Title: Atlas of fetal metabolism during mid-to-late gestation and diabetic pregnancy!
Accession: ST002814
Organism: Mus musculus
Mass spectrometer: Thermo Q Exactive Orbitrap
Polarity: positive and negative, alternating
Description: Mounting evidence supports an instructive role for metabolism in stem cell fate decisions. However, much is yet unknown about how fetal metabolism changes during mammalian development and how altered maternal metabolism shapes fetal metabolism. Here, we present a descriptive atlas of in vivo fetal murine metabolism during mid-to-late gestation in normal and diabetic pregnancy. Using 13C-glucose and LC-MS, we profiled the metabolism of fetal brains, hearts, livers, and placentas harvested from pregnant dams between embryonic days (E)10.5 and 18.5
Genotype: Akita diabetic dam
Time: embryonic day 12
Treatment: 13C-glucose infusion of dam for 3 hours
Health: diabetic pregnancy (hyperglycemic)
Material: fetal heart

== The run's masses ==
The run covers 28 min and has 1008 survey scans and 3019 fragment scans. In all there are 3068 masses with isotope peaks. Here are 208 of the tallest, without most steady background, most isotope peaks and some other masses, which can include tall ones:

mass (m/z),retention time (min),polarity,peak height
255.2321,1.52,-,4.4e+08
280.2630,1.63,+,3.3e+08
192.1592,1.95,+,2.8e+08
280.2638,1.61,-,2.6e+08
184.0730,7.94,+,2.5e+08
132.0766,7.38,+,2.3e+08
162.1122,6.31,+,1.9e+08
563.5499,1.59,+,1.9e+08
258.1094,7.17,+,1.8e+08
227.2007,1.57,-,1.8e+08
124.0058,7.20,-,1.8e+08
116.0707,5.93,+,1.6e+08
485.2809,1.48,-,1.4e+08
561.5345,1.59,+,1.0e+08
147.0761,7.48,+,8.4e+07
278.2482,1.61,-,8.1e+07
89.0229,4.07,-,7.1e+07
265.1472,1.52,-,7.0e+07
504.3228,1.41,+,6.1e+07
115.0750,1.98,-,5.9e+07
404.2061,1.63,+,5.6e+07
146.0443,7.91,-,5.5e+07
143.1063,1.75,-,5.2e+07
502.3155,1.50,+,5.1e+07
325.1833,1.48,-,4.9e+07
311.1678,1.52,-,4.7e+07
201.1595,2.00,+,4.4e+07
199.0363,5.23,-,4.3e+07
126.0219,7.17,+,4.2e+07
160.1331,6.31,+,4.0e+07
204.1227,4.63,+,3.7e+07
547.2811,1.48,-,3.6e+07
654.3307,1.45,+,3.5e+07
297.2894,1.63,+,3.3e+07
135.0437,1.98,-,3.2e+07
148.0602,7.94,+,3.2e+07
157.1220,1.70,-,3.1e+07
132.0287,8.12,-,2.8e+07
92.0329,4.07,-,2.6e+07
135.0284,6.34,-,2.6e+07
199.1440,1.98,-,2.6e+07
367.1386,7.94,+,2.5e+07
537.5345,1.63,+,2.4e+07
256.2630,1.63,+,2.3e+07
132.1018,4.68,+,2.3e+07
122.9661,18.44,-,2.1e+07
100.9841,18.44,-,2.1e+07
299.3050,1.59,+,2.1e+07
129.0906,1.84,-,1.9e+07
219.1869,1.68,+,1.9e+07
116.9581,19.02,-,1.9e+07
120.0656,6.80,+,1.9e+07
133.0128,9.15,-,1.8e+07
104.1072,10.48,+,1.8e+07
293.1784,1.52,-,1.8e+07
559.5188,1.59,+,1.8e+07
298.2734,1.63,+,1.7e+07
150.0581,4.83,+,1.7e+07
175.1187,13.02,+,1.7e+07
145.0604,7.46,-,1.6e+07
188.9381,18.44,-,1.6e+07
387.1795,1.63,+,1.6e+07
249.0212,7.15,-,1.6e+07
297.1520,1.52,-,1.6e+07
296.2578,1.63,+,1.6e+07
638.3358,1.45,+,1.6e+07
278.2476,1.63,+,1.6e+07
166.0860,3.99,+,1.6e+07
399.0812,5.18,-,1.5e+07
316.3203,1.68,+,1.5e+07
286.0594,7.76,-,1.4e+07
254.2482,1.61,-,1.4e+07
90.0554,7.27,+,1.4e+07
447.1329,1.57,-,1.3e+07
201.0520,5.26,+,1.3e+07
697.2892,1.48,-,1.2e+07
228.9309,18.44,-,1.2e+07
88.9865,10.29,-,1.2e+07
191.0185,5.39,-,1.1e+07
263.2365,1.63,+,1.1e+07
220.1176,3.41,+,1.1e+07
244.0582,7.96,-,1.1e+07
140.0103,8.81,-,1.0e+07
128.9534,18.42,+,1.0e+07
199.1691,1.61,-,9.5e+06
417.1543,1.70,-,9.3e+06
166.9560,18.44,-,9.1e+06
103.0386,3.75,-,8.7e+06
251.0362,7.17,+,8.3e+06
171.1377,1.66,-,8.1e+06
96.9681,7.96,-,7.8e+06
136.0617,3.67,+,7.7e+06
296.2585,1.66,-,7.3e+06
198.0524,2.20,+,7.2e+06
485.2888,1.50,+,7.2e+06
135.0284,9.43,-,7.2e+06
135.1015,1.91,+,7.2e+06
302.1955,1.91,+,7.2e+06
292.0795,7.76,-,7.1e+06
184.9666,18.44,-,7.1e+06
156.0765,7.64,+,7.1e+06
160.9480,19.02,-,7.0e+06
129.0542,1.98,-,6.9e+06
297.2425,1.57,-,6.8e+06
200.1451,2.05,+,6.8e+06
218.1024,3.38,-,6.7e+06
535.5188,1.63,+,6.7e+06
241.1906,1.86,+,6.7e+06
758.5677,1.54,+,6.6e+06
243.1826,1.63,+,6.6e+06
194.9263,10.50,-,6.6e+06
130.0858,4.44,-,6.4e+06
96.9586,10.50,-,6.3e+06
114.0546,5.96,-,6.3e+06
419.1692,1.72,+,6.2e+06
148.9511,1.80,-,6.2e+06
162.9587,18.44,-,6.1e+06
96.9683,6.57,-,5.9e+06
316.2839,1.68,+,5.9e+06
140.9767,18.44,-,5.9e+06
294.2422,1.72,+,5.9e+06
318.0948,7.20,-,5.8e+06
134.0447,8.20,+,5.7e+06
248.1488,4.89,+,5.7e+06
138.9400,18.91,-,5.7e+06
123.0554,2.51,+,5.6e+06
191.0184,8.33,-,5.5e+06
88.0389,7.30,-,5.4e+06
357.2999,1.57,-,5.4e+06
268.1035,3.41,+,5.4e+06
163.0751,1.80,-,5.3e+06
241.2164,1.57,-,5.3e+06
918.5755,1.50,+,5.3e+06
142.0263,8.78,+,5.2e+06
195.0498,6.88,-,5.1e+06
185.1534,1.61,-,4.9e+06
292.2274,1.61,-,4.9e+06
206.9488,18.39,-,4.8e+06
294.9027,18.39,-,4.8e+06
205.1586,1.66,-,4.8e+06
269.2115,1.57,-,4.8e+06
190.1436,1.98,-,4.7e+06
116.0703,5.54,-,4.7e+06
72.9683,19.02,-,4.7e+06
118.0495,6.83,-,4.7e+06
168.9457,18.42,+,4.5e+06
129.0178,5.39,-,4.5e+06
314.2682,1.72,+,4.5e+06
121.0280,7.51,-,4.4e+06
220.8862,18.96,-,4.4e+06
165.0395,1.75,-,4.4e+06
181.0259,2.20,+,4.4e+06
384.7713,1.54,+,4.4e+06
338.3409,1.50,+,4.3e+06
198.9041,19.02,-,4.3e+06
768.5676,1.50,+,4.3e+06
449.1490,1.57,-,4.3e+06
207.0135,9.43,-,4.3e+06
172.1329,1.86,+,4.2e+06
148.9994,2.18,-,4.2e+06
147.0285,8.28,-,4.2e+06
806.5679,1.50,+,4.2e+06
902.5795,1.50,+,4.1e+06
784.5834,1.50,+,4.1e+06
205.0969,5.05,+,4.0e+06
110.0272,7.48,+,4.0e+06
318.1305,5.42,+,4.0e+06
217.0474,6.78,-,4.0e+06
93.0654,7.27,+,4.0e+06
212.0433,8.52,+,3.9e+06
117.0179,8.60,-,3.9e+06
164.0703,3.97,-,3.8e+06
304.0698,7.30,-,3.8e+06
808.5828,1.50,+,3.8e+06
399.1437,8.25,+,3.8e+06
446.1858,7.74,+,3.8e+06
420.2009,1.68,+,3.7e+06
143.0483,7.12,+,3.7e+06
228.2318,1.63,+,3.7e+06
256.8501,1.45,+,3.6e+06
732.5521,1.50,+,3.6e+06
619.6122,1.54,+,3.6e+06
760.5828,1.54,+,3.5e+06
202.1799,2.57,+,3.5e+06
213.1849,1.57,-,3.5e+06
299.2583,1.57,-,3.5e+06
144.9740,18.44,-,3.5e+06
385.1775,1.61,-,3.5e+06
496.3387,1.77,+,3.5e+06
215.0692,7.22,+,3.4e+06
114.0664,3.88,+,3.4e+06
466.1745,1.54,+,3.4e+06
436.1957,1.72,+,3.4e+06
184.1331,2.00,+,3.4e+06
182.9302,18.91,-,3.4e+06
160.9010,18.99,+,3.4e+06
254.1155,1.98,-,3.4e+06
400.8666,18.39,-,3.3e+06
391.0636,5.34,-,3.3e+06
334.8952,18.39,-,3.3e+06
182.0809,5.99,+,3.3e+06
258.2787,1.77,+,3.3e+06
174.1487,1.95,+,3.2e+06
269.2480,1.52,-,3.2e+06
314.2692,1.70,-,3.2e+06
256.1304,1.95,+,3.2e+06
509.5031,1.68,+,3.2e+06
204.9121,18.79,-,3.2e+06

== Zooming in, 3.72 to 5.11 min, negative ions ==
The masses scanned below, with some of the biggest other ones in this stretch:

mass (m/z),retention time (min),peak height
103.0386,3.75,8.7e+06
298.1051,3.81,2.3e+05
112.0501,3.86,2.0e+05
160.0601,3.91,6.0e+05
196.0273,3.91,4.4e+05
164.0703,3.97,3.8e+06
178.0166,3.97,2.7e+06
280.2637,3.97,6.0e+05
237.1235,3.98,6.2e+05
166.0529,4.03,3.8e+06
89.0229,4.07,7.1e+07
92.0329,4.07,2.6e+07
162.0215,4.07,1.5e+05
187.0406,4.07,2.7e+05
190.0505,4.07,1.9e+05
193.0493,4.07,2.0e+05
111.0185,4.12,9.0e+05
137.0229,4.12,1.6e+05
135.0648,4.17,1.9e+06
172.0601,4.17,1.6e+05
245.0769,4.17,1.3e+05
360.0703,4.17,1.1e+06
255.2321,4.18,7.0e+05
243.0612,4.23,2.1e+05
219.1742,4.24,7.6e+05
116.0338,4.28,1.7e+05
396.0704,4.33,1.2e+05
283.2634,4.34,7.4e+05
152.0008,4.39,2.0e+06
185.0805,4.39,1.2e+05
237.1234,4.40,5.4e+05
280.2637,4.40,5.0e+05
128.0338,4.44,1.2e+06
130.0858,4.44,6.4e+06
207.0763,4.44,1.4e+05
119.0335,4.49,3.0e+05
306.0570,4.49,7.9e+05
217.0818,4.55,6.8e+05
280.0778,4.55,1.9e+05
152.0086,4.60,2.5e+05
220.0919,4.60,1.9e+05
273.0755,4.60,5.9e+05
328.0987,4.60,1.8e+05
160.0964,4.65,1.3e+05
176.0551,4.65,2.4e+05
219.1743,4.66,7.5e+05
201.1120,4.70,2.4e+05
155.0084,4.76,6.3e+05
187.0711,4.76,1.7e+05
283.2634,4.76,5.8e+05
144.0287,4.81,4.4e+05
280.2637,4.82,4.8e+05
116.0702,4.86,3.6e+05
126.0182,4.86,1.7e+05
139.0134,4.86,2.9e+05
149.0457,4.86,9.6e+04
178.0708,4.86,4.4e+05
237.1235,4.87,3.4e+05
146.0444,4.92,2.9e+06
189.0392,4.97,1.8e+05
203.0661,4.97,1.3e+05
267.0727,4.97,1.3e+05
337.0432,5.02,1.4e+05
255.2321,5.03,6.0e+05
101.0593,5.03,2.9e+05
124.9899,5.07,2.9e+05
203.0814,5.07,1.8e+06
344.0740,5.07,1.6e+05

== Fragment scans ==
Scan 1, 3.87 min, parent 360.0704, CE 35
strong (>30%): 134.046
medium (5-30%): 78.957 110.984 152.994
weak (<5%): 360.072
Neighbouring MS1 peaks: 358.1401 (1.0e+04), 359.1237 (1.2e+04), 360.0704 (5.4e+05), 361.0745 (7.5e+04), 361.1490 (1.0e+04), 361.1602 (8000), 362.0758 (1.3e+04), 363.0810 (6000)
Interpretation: [M-H]- of C11H16N5O7P, probably COP(=O)(O)OCC1OC(n2cnc3c(N)ncnc32)C(O)C1O. Estimated probability 0.72. Likely class: Purine nucleotides.
Assigned peaks:
- 134.046 = C4H8NO4-
- 360.072 = C11H15N5O7P- (precursor)
Chance of each structure for C11H16N5O7P [M-H]-:
- COP(=O)(O)OCC1OC(n2cnc3c(N)ncnc32)C(O)C1O: 0.72
- COP(=O)(O)OC1C(CO)OC(n2cnc3c(N)ncnc32)C1O: 0.03
- not listed: 0.25

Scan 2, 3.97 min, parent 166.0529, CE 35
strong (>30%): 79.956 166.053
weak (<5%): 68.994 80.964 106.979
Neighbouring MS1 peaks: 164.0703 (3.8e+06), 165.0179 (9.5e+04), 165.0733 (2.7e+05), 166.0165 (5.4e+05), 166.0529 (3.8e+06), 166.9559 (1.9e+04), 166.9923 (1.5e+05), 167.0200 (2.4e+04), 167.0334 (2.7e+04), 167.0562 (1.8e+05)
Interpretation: Reads as inorganic or metal-containing ion. This scan alone may not settle the call. Estimated probability 0.78.

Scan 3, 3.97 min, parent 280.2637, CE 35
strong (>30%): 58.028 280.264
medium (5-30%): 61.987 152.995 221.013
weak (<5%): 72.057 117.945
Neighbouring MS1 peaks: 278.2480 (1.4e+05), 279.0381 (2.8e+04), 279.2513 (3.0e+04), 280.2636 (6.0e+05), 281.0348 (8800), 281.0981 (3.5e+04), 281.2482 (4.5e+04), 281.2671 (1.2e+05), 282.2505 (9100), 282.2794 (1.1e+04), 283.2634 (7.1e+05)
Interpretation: Tentative composition C18H34NO-.

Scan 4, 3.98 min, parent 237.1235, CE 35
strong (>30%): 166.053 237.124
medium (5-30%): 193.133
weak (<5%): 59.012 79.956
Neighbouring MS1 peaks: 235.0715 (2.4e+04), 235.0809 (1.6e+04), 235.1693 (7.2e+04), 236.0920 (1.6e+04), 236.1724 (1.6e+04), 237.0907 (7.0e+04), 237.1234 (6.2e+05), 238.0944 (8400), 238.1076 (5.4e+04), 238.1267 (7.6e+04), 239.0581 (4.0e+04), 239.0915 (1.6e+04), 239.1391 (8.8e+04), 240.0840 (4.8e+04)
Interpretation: Tentative composition C12H17N2O3-. This scan alone may not settle the call.

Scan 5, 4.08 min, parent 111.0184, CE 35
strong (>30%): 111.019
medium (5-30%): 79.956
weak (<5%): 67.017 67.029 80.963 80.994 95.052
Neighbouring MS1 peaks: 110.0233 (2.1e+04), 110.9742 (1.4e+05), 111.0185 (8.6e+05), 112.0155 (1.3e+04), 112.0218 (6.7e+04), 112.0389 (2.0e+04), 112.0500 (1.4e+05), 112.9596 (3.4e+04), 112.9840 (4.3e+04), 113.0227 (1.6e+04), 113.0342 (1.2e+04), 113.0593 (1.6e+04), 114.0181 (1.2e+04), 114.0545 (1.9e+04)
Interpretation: Reads as inorganic or metal-containing ion. Estimated probability 0.80.

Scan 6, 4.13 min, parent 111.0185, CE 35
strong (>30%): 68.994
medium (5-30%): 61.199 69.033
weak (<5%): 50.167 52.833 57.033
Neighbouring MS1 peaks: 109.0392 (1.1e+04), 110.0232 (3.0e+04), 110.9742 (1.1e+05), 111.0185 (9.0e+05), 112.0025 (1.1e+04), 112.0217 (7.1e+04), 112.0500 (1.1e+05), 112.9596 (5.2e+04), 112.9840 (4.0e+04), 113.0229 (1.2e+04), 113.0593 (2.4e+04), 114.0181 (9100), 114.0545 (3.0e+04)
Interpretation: Reads as inorganic or metal-containing ion. This scan alone may not settle the call. Estimated probability 0.78.

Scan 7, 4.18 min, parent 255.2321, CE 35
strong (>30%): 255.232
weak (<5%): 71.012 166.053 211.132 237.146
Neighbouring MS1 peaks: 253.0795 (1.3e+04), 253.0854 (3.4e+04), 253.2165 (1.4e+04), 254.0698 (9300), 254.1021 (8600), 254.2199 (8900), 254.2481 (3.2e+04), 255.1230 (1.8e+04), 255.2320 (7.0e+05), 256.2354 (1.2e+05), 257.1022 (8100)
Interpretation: Tentative composition C16H31O2-.

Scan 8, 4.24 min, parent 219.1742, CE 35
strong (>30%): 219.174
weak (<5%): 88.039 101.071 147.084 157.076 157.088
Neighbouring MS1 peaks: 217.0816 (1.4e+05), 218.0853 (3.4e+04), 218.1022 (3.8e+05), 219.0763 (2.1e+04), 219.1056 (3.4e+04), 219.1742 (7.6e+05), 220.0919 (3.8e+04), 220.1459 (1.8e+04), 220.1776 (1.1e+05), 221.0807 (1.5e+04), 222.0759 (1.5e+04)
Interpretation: The ion is C15H23O-. This scan alone may not settle the call.

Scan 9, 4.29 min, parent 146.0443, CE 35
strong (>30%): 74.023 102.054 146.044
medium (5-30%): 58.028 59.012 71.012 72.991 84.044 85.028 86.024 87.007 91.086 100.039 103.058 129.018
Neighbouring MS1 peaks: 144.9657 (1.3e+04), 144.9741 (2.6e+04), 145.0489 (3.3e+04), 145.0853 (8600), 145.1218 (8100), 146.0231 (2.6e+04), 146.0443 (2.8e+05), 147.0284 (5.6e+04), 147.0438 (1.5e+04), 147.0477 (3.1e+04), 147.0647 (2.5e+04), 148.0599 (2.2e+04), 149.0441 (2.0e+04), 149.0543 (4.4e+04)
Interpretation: Neutral losses: NH3 to 129.018, CO2 to 102.054, CH2O2 to 100.039, C2H5NO2 to 71.012. No formula scored well. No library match.

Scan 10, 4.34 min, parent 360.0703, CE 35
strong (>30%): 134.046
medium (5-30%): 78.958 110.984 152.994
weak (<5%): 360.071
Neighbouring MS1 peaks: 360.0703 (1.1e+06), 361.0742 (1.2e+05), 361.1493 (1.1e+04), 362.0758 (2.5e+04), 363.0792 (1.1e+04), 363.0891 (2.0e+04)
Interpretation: [M-H]- of C11H16N5O7P, probably COP(=O)(O)OCC1OC(n2cnc3c(N)ncnc32)C(O)C1O. Estimated probability 0.72.
Assigned peaks:
- 134.046 = C4H8NO4-
- 360.071 = C11H15N5O7P- (precursor)
Chance of each structure for C11H16N5O7P [M-H]-:
- COP(=O)(O)OCC1OC(n2cnc3c(N)ncnc32)C(O)C1O: 0.72
- COP(=O)(O)OC1C(CO)OC(n2cnc3c(N)ncnc32)C1O: 0.03
- not listed: 0.25

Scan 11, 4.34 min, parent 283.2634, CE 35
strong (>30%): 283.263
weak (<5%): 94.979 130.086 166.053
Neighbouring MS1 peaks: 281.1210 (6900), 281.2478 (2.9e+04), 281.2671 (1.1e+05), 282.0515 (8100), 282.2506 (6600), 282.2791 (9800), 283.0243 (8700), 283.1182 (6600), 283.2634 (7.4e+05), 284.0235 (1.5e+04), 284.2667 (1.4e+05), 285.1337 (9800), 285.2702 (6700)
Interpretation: Tentative composition C18H35O2-.

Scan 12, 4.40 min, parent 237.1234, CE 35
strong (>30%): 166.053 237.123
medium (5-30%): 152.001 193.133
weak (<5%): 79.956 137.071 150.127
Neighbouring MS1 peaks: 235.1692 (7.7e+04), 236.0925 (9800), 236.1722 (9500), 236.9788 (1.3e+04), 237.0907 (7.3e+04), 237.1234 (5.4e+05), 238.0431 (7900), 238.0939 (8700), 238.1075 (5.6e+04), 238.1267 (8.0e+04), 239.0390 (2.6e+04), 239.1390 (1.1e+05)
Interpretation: Tentative composition C12H17N2O3-. This scan alone may not settle the call.

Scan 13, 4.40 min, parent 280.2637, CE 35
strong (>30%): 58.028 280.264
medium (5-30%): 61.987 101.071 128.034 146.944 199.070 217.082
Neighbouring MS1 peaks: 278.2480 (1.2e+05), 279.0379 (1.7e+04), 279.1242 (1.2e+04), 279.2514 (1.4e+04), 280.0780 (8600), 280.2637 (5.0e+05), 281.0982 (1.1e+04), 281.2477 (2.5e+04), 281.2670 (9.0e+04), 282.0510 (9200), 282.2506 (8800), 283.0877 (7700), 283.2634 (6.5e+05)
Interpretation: Tentative composition C18H34NO-.

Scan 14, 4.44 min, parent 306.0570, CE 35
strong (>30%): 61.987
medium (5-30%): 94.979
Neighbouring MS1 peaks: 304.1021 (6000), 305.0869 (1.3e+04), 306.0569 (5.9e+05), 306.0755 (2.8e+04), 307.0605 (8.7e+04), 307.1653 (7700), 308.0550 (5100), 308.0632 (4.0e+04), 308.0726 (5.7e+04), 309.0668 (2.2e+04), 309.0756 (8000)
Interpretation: Reads as inorganic or metal-containing ion. This scan alone may not settle the call. Estimated probability 0.78.

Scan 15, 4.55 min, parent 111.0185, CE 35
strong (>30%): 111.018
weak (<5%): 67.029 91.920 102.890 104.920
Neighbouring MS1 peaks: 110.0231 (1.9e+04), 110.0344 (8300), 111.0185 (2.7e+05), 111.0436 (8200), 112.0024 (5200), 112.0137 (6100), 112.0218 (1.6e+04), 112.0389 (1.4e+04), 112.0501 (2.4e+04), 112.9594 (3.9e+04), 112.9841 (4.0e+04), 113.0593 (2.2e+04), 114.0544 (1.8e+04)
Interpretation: Reads as inorganic or metal-containing ion. Estimated probability 0.65.

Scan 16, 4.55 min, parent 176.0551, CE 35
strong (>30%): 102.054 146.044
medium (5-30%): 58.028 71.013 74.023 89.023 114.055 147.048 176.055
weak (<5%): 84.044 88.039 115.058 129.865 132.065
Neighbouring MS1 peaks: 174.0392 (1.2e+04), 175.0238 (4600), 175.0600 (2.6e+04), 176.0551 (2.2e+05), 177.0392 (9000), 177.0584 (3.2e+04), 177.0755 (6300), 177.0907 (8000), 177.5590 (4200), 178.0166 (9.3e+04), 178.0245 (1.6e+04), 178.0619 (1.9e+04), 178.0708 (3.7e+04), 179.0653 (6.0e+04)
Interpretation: Neutral losses: CH2O to 146.044, C2H2O3 to 102.054. No formula scored well. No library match.

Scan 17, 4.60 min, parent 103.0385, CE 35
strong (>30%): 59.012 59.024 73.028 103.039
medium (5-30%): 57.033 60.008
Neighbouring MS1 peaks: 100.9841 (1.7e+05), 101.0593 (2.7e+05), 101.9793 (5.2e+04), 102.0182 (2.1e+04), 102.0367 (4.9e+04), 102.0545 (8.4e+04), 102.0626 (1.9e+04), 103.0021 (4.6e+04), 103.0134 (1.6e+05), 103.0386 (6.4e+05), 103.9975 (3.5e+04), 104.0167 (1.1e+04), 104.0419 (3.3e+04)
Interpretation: Neutral losses: CH2O to 73.028, CH2O2 to 57.033. No formula scored well. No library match.

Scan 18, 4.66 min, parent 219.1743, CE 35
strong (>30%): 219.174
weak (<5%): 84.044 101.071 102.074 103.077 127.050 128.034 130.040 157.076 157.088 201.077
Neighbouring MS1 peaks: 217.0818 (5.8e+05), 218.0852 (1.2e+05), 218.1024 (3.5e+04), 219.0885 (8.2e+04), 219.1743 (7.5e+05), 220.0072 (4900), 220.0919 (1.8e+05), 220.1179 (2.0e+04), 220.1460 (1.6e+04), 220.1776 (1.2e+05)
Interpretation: Tentative composition C15H23O-. This scan alone may not settle the call.

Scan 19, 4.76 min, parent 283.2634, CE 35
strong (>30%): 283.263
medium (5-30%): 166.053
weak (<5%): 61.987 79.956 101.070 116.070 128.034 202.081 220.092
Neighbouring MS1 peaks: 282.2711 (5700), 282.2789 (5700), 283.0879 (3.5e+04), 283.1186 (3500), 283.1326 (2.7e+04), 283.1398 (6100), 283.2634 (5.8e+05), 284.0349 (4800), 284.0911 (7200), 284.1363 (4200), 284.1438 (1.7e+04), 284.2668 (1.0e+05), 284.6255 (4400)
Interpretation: Tentative composition C18H35O2-.

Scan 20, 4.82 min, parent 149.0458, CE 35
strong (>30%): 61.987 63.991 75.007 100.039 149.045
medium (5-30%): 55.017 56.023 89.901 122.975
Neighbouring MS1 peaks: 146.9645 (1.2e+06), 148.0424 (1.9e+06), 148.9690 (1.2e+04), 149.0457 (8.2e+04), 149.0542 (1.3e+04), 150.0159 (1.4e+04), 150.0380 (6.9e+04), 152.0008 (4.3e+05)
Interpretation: Tentative composition C5H9O5-. This scan alone may not settle the call. Some main peaks are unassigned, so the spectrum may be mixed.

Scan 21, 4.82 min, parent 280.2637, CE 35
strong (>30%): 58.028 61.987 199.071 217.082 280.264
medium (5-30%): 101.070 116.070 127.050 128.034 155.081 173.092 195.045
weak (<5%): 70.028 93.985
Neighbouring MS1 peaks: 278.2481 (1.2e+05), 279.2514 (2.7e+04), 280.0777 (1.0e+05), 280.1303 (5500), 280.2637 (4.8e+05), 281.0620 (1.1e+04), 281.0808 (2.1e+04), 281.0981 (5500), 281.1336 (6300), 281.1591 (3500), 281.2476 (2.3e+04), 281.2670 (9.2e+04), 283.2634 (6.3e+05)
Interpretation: Tentative composition C18H34NO-. This scan alone may not settle the call. Some main peaks are unassigned, so the spectrum may be mixed.

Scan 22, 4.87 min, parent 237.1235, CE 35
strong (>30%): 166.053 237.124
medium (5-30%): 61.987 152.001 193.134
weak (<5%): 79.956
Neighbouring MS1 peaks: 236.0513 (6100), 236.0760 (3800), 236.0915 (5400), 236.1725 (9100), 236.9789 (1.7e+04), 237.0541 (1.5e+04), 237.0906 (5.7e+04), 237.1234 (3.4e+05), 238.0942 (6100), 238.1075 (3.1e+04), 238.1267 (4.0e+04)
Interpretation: Tentative composition C12H17N2O3-. This scan alone may not settle the call.

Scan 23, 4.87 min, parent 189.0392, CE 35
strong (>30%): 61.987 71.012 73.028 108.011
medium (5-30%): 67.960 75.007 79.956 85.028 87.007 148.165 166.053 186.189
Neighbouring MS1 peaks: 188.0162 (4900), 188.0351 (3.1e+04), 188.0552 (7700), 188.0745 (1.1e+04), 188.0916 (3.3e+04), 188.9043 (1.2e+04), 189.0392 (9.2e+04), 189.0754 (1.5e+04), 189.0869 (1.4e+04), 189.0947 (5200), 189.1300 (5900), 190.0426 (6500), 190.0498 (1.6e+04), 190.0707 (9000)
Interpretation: Tentative composition C7H9O6-. This scan alone may not settle the call. Some main peaks are unassigned, so the spectrum may be mixed.

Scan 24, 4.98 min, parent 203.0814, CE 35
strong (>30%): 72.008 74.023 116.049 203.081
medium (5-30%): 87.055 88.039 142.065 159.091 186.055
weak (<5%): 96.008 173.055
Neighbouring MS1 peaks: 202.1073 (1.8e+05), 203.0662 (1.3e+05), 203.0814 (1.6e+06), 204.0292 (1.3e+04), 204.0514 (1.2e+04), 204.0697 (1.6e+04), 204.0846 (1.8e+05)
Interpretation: Tentative composition C11H11N2O2-. This spectrum alone may not be enough to confirm it.

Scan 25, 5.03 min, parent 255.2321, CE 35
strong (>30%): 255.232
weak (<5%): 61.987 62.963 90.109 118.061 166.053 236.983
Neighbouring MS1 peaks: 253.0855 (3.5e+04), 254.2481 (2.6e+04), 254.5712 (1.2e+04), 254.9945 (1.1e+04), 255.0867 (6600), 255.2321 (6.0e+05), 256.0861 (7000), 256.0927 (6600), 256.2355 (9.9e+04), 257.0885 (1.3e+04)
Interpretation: The ion is C16H31O2-.

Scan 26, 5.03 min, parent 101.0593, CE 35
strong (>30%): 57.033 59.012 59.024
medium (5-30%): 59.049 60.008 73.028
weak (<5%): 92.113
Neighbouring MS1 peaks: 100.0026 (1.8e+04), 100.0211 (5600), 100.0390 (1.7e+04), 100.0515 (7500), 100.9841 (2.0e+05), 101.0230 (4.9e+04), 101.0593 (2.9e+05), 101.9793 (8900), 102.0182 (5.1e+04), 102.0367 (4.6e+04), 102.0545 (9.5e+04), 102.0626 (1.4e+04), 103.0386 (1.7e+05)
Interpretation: Neutral losses: C2H4 to 73.028, C3H6 to 59.012. No formula scored well. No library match.

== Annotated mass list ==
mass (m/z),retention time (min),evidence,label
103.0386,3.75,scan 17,no label
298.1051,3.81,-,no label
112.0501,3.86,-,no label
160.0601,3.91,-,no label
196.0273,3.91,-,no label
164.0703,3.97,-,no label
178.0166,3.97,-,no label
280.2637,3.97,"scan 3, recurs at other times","tentatively C18H34NO- (perhaps background, or a peak's tail)"
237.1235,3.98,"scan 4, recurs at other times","tentatively C12H17N2O3- (perhaps background, or a peak's tail)"
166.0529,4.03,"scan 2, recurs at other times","probably an inorganic or metal-containing ion (perhaps background, or a peak's tail)"
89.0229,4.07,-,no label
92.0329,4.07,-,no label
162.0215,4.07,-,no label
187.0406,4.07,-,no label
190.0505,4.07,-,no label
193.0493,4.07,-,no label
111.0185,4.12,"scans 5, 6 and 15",probably an inorganic or metal-containing ion
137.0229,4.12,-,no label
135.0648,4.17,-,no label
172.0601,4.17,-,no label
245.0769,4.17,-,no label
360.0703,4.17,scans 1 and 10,"likely COP(=O)(O)OCC1OC(n2cnc3c(N)ncnc32)C(O)C1O, C11H16N5O7P [M-H]-"
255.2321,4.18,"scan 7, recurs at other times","tentatively C16H31O2- (perhaps background, or a peak's tail)"
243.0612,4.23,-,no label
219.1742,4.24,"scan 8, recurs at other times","probably C15H23O- (perhaps background, or a peak's tail)"
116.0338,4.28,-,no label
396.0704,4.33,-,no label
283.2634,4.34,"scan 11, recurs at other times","tentatively C18H35O2- (perhaps background, or a peak's tail)"
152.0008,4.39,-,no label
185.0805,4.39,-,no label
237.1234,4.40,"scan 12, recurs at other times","tentatively C12H17N2O3- (perhaps background, or a peak's tail)"
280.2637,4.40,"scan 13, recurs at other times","tentatively C18H34NO- (perhaps background, or a peak's tail)"
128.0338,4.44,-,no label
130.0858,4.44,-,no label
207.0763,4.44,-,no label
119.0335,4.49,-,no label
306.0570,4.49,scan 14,probably an inorganic or metal-containing ion
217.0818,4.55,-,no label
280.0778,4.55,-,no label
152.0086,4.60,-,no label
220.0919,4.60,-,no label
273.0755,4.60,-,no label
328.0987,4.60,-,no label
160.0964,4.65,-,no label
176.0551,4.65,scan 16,no label
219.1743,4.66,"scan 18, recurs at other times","tentatively C15H23O- (perhaps background, or a peak's tail)"
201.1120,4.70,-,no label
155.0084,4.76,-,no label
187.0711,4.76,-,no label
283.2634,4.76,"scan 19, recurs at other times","tentatively C18H35O2- (perhaps background, or a peak's tail)"
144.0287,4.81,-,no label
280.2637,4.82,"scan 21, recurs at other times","tentatively C18H34NO- (the spectrum may be mixed) (perhaps background, or a peak's tail)"
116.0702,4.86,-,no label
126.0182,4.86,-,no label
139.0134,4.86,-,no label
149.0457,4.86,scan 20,tentatively C5H9O5- (the spectrum may be mixed)
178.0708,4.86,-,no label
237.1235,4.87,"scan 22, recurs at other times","tentatively C12H17N2O3- (perhaps background, or a peak's tail)"
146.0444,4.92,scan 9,no label
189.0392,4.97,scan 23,tentatively C7H9O6- (the spectrum may be mixed)
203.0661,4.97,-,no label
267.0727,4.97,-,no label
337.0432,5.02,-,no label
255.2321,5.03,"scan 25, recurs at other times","probably C16H31O2- (perhaps background, or a peak's tail)"
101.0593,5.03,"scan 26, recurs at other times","no label (perhaps background, or a peak's tail)"
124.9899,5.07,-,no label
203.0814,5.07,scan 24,tentatively C11H11N2O2-
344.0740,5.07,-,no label